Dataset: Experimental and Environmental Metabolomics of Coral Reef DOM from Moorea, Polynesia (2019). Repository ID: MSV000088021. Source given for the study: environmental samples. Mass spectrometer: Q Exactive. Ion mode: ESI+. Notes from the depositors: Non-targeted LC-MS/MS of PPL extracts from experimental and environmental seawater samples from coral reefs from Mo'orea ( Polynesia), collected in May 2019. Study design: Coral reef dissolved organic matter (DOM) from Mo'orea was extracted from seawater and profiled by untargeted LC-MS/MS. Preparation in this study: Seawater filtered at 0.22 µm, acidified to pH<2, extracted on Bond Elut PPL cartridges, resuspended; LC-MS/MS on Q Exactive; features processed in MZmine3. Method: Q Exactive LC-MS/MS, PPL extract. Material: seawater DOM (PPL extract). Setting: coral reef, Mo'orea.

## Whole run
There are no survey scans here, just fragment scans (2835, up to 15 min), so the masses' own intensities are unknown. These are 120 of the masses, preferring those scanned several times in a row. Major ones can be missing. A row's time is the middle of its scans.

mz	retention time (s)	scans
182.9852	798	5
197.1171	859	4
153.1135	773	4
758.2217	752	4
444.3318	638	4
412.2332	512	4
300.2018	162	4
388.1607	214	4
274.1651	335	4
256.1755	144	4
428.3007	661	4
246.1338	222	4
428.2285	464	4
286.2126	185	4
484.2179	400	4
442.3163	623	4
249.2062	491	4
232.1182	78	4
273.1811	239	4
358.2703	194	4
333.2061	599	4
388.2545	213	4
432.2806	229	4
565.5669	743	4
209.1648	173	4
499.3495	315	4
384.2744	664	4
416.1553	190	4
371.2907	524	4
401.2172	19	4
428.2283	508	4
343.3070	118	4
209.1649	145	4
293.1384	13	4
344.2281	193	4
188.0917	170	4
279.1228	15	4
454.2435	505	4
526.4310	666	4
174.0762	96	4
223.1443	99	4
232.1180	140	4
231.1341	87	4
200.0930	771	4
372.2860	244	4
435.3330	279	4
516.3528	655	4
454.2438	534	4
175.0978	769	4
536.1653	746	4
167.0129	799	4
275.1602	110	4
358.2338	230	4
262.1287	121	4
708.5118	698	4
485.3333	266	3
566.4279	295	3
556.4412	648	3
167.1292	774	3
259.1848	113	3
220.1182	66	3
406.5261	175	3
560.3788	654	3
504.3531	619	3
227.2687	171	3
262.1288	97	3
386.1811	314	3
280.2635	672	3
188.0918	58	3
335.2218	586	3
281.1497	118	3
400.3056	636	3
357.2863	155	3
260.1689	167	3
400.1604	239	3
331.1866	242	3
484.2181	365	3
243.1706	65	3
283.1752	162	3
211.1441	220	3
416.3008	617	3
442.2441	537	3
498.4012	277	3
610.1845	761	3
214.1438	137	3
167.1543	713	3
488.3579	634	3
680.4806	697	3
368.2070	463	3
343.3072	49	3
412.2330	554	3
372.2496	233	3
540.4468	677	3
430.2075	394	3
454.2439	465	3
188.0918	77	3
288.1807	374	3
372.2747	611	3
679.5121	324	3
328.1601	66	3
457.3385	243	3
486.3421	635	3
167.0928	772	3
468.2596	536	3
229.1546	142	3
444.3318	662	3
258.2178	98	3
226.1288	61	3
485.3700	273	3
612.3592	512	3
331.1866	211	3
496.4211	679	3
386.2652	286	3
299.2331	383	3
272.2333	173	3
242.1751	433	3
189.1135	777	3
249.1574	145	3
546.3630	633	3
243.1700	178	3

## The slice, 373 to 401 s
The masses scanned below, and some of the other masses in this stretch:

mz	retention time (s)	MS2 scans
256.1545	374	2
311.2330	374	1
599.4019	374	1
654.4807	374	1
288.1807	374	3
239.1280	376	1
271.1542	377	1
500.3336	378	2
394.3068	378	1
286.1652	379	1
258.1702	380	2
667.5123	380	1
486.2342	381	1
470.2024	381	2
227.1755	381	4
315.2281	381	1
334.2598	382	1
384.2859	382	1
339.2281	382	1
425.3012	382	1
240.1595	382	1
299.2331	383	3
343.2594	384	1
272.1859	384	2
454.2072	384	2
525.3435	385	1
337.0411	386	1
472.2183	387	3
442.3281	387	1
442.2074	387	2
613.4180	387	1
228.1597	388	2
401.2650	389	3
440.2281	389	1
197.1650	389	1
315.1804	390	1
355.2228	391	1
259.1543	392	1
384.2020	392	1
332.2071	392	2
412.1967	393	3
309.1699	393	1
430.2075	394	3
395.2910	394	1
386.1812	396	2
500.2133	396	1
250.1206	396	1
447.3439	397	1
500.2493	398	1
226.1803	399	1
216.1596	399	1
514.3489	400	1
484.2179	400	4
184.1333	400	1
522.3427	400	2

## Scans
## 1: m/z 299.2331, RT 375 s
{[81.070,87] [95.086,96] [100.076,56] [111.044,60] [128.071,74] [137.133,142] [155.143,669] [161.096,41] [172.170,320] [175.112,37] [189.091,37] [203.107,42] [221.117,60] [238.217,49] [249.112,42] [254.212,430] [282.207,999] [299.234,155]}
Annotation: Ion C16H31N2O3+, likely [M+H]+ of C16H30N2O3; structure open. Estimated probability 0.85.
Peak formulas, by exact mass:
81.070 = C6H9+
95.086 = C7H11+
100.076 = C5H10NO+
111.044 = C6H7O2+
128.071 = C6H10NO2+
137.133 = C10H17+
155.143 = C10H19O+
161.096 = C11H13O+
172.170 = C10H22NO+
238.217 = C15H28NO+ (CH3NO2 lost)
254.212 = C15H28NO2+ (CH3NO lost)
282.207 = C16H28NO3+ (NH3 lost)
299.234 = C16H31N2O3+ precursor

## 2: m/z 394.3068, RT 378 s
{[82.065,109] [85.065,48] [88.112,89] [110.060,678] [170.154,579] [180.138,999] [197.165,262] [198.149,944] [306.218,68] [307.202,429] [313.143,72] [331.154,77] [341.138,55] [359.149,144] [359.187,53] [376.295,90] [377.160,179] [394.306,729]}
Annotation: The ion is C22H40N3O3+. Estimated probability 0.97.
Peak formulas, by exact mass:
82.065 = C5H8N+
85.065 = C5H9O+
88.112 = C5H14N+
110.060 = C6H8NO+
170.154 = C10H20NO+
180.138 = C11H18NO+
197.165 = C11H21N2O+
198.149 = C11H20NO2+
306.218 = C17H28N3O2+ (C5H12O lost)
307.202 = C17H27N2O3+ (C5H13N lost)
376.295 = C22H38N3O2+ (H2O lost)
394.306 = C22H40N3O3+ precursor

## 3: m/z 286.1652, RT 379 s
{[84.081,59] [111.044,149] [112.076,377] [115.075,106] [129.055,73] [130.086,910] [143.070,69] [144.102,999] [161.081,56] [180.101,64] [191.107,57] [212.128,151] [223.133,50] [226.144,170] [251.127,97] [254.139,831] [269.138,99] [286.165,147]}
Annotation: The ion is C14H24NO5+. Estimated probability 0.91.
Peak formulas, by exact mass:
84.081 = C5H10N+
111.044 = C6H7O2+
112.076 = C6H10NO+
115.075 = C6H11O2+
129.055 = C6H9O3+
130.086 = C6H12NO2+
143.070 = C7H11O3+
144.102 = C7H14NO2+
161.081 = C7H13O4+
180.101 = C10H14NO2+
191.107 = C12H15O2+
212.128 = C11H18NO3+ (C3H6O2 lost)
223.133 = C13H19O3+ (CH5NO2 lost)
226.144 = C12H20NO3+ (C2H4O2 lost)
251.127 = C14H19O4+ (H2O + NH3 lost)
254.139 = C13H20NO4+ (CH4O lost)
269.138 = C14H21O5+ (NH3 lost)
286.165 = C14H24NO5+ precursor

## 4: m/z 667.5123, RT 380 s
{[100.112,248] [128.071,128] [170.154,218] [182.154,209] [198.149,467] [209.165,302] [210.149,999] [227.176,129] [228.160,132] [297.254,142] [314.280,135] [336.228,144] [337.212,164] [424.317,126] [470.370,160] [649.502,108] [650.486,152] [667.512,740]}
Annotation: Ion C35H67N6O6+, likely [M+H]+ of C35H66N6O6; structure open. Estimated probability 0.96.
Peak formulas, by exact mass:
100.112 = C6H14N+
128.071 = C6H10NO2+
170.154 = C10H20NO+
182.154 = C11H20NO+
198.149 = C11H20NO2+
209.165 = C12H21N2O+
210.149 = C12H20NO2+
227.176 = C12H23N2O2+
228.160 = C12H22NO3+
297.254 = C17H33N2O2+
314.280 = C17H36N3O2+
336.228 = C18H30N3O3+
337.212 = C18H29N2O4+
424.317 = C23H42N3O4+
470.370 = C24H48N5O4+
649.502 = C35H65N6O5+ (H2O lost)
650.486 = C35H64N5O6+ (NH3 lost)
667.512 = C35H67N6O6+ precursor

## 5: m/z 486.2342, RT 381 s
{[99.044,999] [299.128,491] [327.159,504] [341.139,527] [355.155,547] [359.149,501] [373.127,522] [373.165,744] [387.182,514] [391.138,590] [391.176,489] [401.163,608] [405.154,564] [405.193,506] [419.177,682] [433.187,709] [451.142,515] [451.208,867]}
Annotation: Ion C23H36NO10+, likely [M+NH4]+ of C23H32O10; structure open. Estimated probability 0.92.
Peak formulas, by exact mass:
99.044 = C5H7O2+
327.159 = C20H23O4+
341.139 = C20H21O5+
355.155 = C21H23O5+
359.149 = C20H23O6+
373.127 = C20H21O7+
373.165 = C21H25O6+
391.138 = C20H23O8+
391.176 = C21H27O7+
405.154 = C21H25O8+
433.187 = C23H29O8+ (2 H2O + NH3 lost)

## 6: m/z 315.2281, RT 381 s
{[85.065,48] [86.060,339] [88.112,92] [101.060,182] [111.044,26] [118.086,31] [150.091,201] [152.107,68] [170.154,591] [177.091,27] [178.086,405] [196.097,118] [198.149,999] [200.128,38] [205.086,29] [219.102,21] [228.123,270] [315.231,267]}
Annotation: Ion C16H31N2O4+, likely [M+H]+ of C16H30N2O4; structure open. Estimated probability 0.99. Likely class: Carboxylic acids and derivatives.
Peak formulas, by exact mass:
85.065 = C5H9O+
86.060 = C4H8NO+
88.112 = C5H14N+
101.060 = C5H9O2+
150.091 = C9H12NO+
152.107 = C9H14NO+
170.154 = C10H20NO+
198.149 = C11H20NO2+
228.123 = C11H18NO4+ (C5H13N lost)
315.231 = C16H31N2O4+ precursor

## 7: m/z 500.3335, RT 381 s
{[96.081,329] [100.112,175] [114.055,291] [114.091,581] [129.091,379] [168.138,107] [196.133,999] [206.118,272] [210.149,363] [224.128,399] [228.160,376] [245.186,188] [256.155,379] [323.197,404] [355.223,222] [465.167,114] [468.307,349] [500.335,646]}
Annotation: Ion C25H46N3O7+, likely [M+H]+ of C25H45N3O7; structure open. Estimated probability 0.95.
Peak formulas, by exact mass:
96.081 = C6H10N+
100.112 = C6H14N+
114.055 = C5H8NO2+
114.091 = C6H12NO+
129.091 = C7H13O2+
168.138 = C10H18NO+
196.133 = C11H18NO2+
206.118 = C12H16NO2+
210.149 = C12H20NO2+
224.128 = C12H18NO3+
228.160 = C12H22NO3+
245.186 = C12H25N2O3+
256.155 = C13H22NO4+
323.197 = C17H27N2O4+
355.223 = C18H31N2O5+
468.307 = C24H42N3O6+ (CH4O lost)
500.335 = C25H46N3O7+ precursor

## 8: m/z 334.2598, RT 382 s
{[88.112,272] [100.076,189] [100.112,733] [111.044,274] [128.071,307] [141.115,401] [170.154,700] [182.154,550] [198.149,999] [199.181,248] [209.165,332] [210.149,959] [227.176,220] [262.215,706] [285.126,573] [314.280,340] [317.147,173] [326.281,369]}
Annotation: Fragments with one fitting formula: 170.154 C10H20NO+, 128.071 C6H10NO2+, 111.044 C6H7O2+, 100.112 C6H14N+, 100.076 C5H10NO+, 88.112 C5H14N+. Candidate ion formulas, none certain: C17H36NO5+, score 0.10.

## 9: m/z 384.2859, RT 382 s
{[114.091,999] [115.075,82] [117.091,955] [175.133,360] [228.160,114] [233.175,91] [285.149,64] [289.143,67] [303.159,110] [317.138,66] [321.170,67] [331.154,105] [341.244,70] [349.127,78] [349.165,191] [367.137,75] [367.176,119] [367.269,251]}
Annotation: Ion formula probably C20H38N3O4+. This ion alone may not settle the call. Estimated probability 0.79.
Peak formulas, by exact mass:
114.091 = C6H12NO+
115.075 = C6H11O2+
117.091 = C6H13O2+
175.133 = C9H19O3+
228.160 = C12H22NO3+
233.175 = C12H25O4+
341.244 = C18H33N2O4+ (C2H5N lost)

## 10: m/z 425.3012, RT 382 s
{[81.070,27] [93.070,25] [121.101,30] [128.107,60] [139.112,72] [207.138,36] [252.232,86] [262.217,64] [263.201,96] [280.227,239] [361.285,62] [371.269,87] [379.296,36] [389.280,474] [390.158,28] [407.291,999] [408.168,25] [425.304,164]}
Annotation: Ion C23H41N2O5+, likely [M+H]+ of C23H40N2O5; structure open. Estimated probability 0.86.
Peak formulas, by exact mass:
128.107 = C7H14NO+
139.112 = C9H15O+
252.232 = C16H30NO+
262.217 = C17H28NO+
263.201 = C17H27O2+
280.227 = C17H30NO2+
361.285 = C22H37N2O2+ (CH2O2 + H2O lost)
371.269 = C23H35N2O2+ (3 H2O lost)
389.280 = C23H37N2O3+ (2 H2O lost)
407.291 = C23H39N2O4+ (H2O lost)
425.304 = C23H41N2O5+ precursor

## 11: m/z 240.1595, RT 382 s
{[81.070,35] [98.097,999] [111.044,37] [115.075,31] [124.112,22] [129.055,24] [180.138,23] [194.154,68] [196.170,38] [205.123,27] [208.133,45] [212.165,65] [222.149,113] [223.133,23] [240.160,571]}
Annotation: The ion is C13H22NO3+. Estimated probability 1.00.
Peak formulas, by exact mass:
98.097 = C6H12N+
194.154 = C12H20NO+ (CH2O2 lost)
208.133 = C12H18NO2+ (CH4O lost)
212.165 = C12H22NO2+ (CO lost)
222.149 = C13H20NO2+ (H2O lost)
240.160 = C13H22NO3+ precursor

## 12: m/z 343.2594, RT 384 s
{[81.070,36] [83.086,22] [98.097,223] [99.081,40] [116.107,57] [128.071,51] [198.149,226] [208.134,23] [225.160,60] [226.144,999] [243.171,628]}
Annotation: Ion formula probably C18H35N2O4+. Estimated probability 0.85.
Peak formulas, by exact mass:
98.097 = C6H12N+
116.107 = C6H14NO+
128.071 = C6H10NO2+
198.149 = C11H20NO2+
225.160 = C12H21N2O2+
226.144 = C12H20NO3+
243.171 = C12H23N2O3+

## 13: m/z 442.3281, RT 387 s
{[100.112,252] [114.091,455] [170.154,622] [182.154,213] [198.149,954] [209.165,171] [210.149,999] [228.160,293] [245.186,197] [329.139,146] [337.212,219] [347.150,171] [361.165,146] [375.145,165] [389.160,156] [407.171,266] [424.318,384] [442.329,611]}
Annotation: Ion C23H44N3O5+, likely [M+H]+ of C23H43N3O5; structure open. Estimated probability 0.88.
Peak formulas, by exact mass:
100.112 = C6H14N+
114.091 = C6H12NO+
170.154 = C10H20NO+
182.154 = C11H20NO+
198.149 = C11H20NO2+
209.165 = C12H21N2O+
210.149 = C12H20NO2+
228.160 = C12H22NO3+
245.186 = C12H25N2O3+
424.318 = C23H42N3O4+ (H2O lost)
442.329 = C23H44N3O5+ precursor

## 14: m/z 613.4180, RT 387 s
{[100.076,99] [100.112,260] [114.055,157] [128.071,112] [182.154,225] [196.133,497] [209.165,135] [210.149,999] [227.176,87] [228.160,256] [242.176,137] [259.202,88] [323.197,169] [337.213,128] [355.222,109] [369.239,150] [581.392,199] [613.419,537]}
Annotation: Ion C31H57N4O8+, likely [M+H]+ of C31H56N4O8; structure open. Estimated probability 0.86. Likely class: Fatty Acyls.
Peak formulas, by exact mass:
100.076 = C5H10NO+
100.112 = C6H14N+
114.055 = C5H8NO2+
128.071 = C6H10NO2+
182.154 = C11H20NO+
196.133 = C11H18NO2+
209.165 = C12H21N2O+
210.149 = C12H20NO2+
227.176 = C12H23N2O2+
228.160 = C12H22NO3+
242.176 = C13H24NO3+
259.202 = C13H27N2O3+
323.197 = C17H27N2O4+
337.213 = C18H29N2O4+
355.222 = C18H31N2O5+
369.239 = C19H33N2O5+
581.392 = C30H53N4O7+ (CH4O lost)
613.419 = C31H57N4O8+ precursor

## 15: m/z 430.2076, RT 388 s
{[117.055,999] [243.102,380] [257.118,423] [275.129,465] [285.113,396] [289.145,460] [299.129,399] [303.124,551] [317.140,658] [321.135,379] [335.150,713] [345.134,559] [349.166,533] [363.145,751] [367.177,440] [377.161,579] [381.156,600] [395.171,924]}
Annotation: Ion C20H32NO9+, likely [M+NH4]+ of C20H28O9; structure open. Estimated probability 0.96.
Peak formulas, by exact mass:
117.055 = C5H9O3+
289.145 = C17H21O4+
321.135 = C17H21O6+
345.134 = C19H21O6+
363.145 = C19H23O7+
367.177 = C19H27O7+ (CH5NO2 lost)
377.161 = C20H25O7+ (2 H2O + NH3 lost)
395.171 = C20H27O8+ (H2O + NH3 lost)

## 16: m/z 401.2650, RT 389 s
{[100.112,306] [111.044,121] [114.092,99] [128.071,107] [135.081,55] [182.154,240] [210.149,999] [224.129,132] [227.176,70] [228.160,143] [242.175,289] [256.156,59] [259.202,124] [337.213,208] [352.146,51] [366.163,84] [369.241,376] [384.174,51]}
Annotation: Ion C20H37N2O6+, likely [M+H]+ of C20H36N2O6; structure open. Estimated probability 0.97. Likely class: Fatty Acyls.
Peak formulas, by exact mass:
100.112 = C6H14N+
111.044 = C6H7O2+
114.092 = C6H12NO+
128.071 = C6H10NO2+
135.081 = C9H11O+
182.154 = C11H20NO+
210.149 = C12H20NO2+
224.129 = C12H18NO3+
227.176 = C12H23N2O2+
228.160 = C12H22NO3+
242.175 = C13H24NO3+
259.202 = C13H27N2O3+
337.213 = C18H29N2O4+
Possible structures for C20H36N2O6 [M+H]+ (probability):
0.24 COC(=O)CCCCC(=O)NCCCCCCNC(=O)CCCCC(=O)OC
0.03 O=C(O)CCCCCC(=O)NCCCCCCNC(=O)CCCCCC(=O)O
0.73 not listed

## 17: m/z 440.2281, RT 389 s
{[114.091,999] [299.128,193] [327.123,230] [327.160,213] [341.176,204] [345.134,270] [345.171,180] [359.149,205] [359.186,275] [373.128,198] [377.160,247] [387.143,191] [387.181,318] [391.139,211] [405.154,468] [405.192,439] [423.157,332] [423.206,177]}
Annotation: The ion is C22H34NO8+. Estimated probability 0.93.
Peak formulas, by exact mass:
327.123 = C19H19O5+
327.160 = C20H23O4+
341.176 = C21H25O4+
345.134 = C19H21O6+
345.171 = C20H25O5+
359.149 = C20H23O6+
359.186 = C21H27O5+
377.160 = C20H25O7+
387.181 = C22H27O6+ (2 H2O + NH3 lost)
405.192 = C22H29O7+ (H2O + NH3 lost)

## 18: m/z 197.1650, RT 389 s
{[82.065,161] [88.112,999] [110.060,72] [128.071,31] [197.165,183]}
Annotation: The ion is C11H21N2O+. Estimated probability 1.00.
Peak formulas, by exact mass:
82.065 = C5H8N+
88.112 = C5H14N+
110.060 = C6H8NO+ (C5H13N lost)
197.165 = C11H21N2O+ precursor

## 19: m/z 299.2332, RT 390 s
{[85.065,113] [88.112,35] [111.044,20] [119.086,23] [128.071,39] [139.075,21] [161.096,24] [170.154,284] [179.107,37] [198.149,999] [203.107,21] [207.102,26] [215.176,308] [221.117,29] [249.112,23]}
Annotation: Ion C16H31N2O3+, likely [M+H]+ of C16H30N2O3; structure open. Estimated probability 0.91.
Peak formulas, by exact mass:
85.065 = C5H9O+
170.154 = C10H20NO+
198.149 = C11H20NO2+
215.176 = C11H23N2O2+ (C5H8O lost)

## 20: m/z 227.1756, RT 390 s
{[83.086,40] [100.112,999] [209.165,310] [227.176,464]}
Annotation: The ion is C12H23N2O2+. Estimated probability 1.00.
Peak formulas, by exact mass:
83.086 = C6H11+
100.112 = C6H14N+
209.165 = C12H21N2O+ (H2O lost)
227.176 = C12H23N2O2+ precursor

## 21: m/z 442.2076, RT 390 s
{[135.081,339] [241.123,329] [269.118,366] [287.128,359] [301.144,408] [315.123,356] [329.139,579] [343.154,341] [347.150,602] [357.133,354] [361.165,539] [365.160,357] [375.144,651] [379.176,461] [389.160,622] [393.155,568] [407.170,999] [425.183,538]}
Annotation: The ion is C21H32NO9+. Estimated probability 1.00.
Peak formulas, by exact mass:
135.081 = C9H11O+
241.123 = C16H17O2+
301.144 = C18H21O4+
315.123 = C18H19O5+
329.139 = C19H21O5+
343.154 = C20H23O5+
347.150 = C19H23O6+
357.133 = C20H21O6+
361.165 = C20H25O6+
365.160 = C19H25O7+ (C2H7NO2 lost)
375.144 = C20H23O7+
379.176 = C20H27O7+ (CH5NO2 lost)
389.160 = C21H25O7+ (2 H2O + NH3 lost)
393.155 = C20H25O8+
407.170 = C21H27O8+ (H2O + NH3 lost)

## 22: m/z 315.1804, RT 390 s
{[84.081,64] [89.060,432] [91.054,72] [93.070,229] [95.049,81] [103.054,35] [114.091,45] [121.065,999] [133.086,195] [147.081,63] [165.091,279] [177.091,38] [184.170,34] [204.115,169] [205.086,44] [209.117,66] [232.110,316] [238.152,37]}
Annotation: [M+H]+ of C16H26O6; a weak lead is 2-[2-[2-[2-(2-phenoxyethoxy)ethoxy]ethoxy]ethoxy]ethanol, OCCOCCOCCOCCOCCOc1ccccc1 or something close to it. Estimated probability 0.51.
Peak formulas, by exact mass:
89.060 = C4H9O2+
91.054 = C7H7+
93.070 = C7H9+
95.049 = C6H7O+
121.065 = C8H9O+
133.086 = C6H13O3+
147.081 = C10H11O+
165.091 = C10H13O2+
204.115 = C13H16O2+•
209.117 = C12H17O3+
232.110 = C14H16O3+•
Possible structures for C16H26O6 [M+H]+ (probability):
0.23 2-[2-[2-[2-(2-phenoxyethoxy)ethoxy]ethoxy]ethoxy]ethanol, OCCOCCOCCOCCOCCOc1ccccc1
0.77 not listed

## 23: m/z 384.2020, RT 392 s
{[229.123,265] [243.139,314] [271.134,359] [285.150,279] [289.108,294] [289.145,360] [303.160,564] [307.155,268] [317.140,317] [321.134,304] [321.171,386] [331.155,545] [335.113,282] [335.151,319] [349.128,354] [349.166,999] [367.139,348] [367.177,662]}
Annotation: Ion C19H30NO7+, likely [M+NH4]+ of C19H26O7; structure open. Estimated probability 0.98.
Peak formulas, by exact mass:
243.139 = C16H19O2+
271.134 = C17H19O3+
285.150 = C18H21O3+
289.145 = C17H21O4+
303.160 = C18H23O4+
307.155 = C17H23O5+ (C2H7NO2 lost)
321.134 = C17H21O6+
331.155 = C19H23O5+ (2 H2O + NH3 lost)
349.166 = C19H25O6+ (H2O + NH3 lost)

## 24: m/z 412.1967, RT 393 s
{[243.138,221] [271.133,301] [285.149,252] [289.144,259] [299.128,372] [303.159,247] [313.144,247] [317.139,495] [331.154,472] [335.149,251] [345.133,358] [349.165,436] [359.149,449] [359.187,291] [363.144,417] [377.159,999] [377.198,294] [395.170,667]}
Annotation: Ion C20H30NO8+, likely [M+NH4]+ of C20H26O8; structure open. Estimated probability 0.98.
Peak formulas, by exact mass:
243.138 = C16H19O2+
271.133 = C17H19O3+
285.149 = C18H21O3+
289.144 = C17H21O4+
299.128 = C18H19O4+
303.159 = C18H23O4+
313.144 = C19H21O4+
317.139 = C18H21O5+
331.154 = C19H23O5+
335.149 = C18H23O6+ (C2H7NO2 lost)
345.133 = C19H21O6+
349.165 = C19H25O6+ (CH5NO2 lost)
359.149 = C20H23O6+ (2 H2O + NH3 lost)
363.144 = C19H23O7+
377.159 = C20H25O7+ (H2O + NH3 lost)
395.170 = C20H27O8+ (NH3 lost)

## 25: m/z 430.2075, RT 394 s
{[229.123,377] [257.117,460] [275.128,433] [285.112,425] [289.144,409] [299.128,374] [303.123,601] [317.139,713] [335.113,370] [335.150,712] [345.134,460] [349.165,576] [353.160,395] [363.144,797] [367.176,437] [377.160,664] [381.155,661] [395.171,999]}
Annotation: The ion is C20H32NO9+. Estimated probability 1.00.
Peak formulas, by exact mass:
229.123 = C15H17O2+
285.112 = C17H17O4+
289.144 = C17H21O4+
299.128 = C18H19O4+
303.123 = C17H19O5+
317.139 = C18H21O5+
335.113 = C17H19O7+
335.150 = C18H23O6+
345.134 = C19H21O6+
349.165 = C19H25O6+
353.160 = C18H25O7+ (C2H7NO2 lost)
363.144 = C19H23O7+
367.176 = C19H27O7+ (CH5NO2 lost)
377.160 = C20H25O7+ (2 H2O + NH3 lost)
381.155 = C19H25O8+
395.171 = C20H27O8+ (H2O + NH3 lost)

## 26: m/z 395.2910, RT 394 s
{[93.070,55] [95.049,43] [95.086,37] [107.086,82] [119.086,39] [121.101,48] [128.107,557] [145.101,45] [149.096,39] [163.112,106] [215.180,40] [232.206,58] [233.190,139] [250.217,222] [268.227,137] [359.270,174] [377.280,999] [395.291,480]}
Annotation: The ion is C22H39N2O4+. Estimated probability 1.00.
Peak formulas, by exact mass:
93.070 = C7H9+
95.049 = C6H7O+
107.086 = C8H11+
121.101 = C9H13+
128.107 = C7H14NO+
145.101 = C11H13+
163.112 = C11H15O+
215.180 = C16H23+
232.206 = C16H26N+
233.190 = C16H25O+
250.217 = C16H28NO+
268.227 = C16H30NO2+
359.270 = C22H35N2O2+ (2 H2O lost)
377.280 = C22H37N2O3+ (H2O lost)
395.291 = C22H39N2O4+ precursor

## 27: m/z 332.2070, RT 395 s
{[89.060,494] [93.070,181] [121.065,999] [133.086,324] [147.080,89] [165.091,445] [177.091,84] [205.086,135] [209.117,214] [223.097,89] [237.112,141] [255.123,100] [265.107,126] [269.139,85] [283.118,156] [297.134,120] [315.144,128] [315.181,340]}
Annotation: Elutes with scan 22, and the two masses fit one molecule, C16H26O6, as [M+H]+ there and [M+NH4]+ here. So this ion is probably C16H30NO6+.
Peak formulas, by exact mass:
89.060 = C4H9O2+
93.070 = C7H9+
121.065 = C8H9O+
133.086 = C6H13O3+
147.080 = C10H11O+
165.091 = C10H13O2+
177.091 = C11H13O2+
237.112 = C13H17O4+
255.123 = C13H19O5+
269.139 = C14H21O5+
315.181 = C16H27O6+ (NH3 lost)
Possible structures for C16H26O6 [M+NH4]+ (probability):
0.44 2-[2-[2-[2-(2-phenoxyethoxy)ethoxy]ethoxy]ethoxy]ethanol, OCCOCCOCCOCCOCCOc1ccccc1
0.03 2,5,8,11,14,17-hexaoxabicyclo[16.4.0]docosa-19,21-diene, C1=CC2OCCOCCOCCOCCOCCOC2C=C1
0.53 not listed

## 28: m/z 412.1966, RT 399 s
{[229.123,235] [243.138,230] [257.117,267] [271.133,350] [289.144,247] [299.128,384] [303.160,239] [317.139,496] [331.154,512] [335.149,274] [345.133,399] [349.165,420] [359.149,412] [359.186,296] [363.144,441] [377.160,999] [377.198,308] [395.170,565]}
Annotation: Ion C20H30NO8+, likely [M+NH4]+ of C20H26O8; structure open. Estimated probability 0.98.
Peak formulas, by exact mass:
229.123 = C15H17O2+
243.138 = C16H19O2+
271.133 = C17H19O3+
289.144 = C17H21O4+
299.128 = C18H19O4+
303.160 = C18H23O4+
317.139 = C18H21O5+
331.154 = C19H23O5+
335.149 = C18H23O6+ (C2H7NO2 lost)
345.133 = C19H21O6+
349.165 = C19H25O6+ (CH5NO2 lost)
359.149 = C20H23O6+ (2 H2O + NH3 lost)
363.144 = C19H23O7+
377.160 = C20H25O7+ (H2O + NH3 lost)
395.170 = C20H27O8+ (NH3 lost)

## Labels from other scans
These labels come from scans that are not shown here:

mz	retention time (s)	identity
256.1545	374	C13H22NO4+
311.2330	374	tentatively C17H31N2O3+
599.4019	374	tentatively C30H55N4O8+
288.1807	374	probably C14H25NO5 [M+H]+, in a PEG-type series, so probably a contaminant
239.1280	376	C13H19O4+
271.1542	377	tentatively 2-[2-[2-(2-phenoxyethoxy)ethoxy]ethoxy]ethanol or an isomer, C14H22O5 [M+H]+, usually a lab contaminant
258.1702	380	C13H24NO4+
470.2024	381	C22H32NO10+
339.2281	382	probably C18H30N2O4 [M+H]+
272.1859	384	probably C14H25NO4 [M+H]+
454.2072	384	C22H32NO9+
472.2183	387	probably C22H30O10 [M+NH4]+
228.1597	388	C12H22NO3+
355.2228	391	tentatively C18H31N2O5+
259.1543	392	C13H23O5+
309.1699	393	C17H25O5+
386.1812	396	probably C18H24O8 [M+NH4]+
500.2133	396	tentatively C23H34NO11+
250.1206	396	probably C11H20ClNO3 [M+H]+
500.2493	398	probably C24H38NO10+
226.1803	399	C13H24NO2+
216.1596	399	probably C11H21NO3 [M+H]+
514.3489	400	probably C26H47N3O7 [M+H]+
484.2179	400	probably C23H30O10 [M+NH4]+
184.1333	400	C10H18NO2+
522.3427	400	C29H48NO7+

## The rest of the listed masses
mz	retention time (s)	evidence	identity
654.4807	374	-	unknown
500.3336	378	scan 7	probably C25H45N3O7 [M+H]+
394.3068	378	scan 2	C22H40N3O3+
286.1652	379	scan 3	C14H24NO5+
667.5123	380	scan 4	probably C35H66N6O6 [M+H]+
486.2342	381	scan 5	probably C23H32O10 [M+NH4]+
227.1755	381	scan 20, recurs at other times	C12H23N2O2+ (perhaps background, or a peak's tail)
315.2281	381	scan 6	probably C16H30N2O4 [M+H]+
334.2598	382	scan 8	unknown
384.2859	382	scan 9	tentatively C20H38N3O4+
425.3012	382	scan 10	probably C23H40N2O5 [M+H]+
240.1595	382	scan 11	C13H22NO3+
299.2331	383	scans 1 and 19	probably C16H30N2O3 [M+H]+
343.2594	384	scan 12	tentatively C18H35N2O4+
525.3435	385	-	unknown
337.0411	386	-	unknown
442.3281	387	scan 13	probably C23H43N3O5 [M+H]+
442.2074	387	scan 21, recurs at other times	C21H32NO9+ (perhaps background, or a peak's tail)
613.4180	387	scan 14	probably C31H56N4O8 [M+H]+
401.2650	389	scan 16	probably C20H36N2O6 [M+H]+
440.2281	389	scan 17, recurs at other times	C22H34NO8+ (perhaps background, or a peak's tail)
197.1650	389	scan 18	C11H21N2O+
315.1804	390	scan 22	tentatively 2-[2-[2-[2-(2-phenoxyethoxy)ethoxy]ethoxy]ethoxy]ethanol or an isomer, C16H26O6 [M+H]+, usually a lab contaminant
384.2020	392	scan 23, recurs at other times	probably C19H26O7 [M+NH4]+ (perhaps background, or a peak's tail)
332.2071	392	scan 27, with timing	probably [M+NH4]+ of the molecule that gives 315.1804 (C16H26O6), usually a lab contaminant
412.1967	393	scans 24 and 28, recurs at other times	probably C20H26O8 [M+NH4]+ (perhaps background, or a peak's tail)
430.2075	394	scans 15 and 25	probably C20H28O9 [M+NH4]+
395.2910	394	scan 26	C22H39N2O4+
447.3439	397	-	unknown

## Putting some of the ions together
- At 390 s, 2 masses probably come from one molecule, tentatively 2-[2-[2-[2-(2-phenoxyethoxy)ethoxy]ethoxy]ethoxy]ethanol or an isomer (C16H26O6), usually a lab contaminant: 315.1804 [M+H]+ and 332.2071 [M+NH4]+.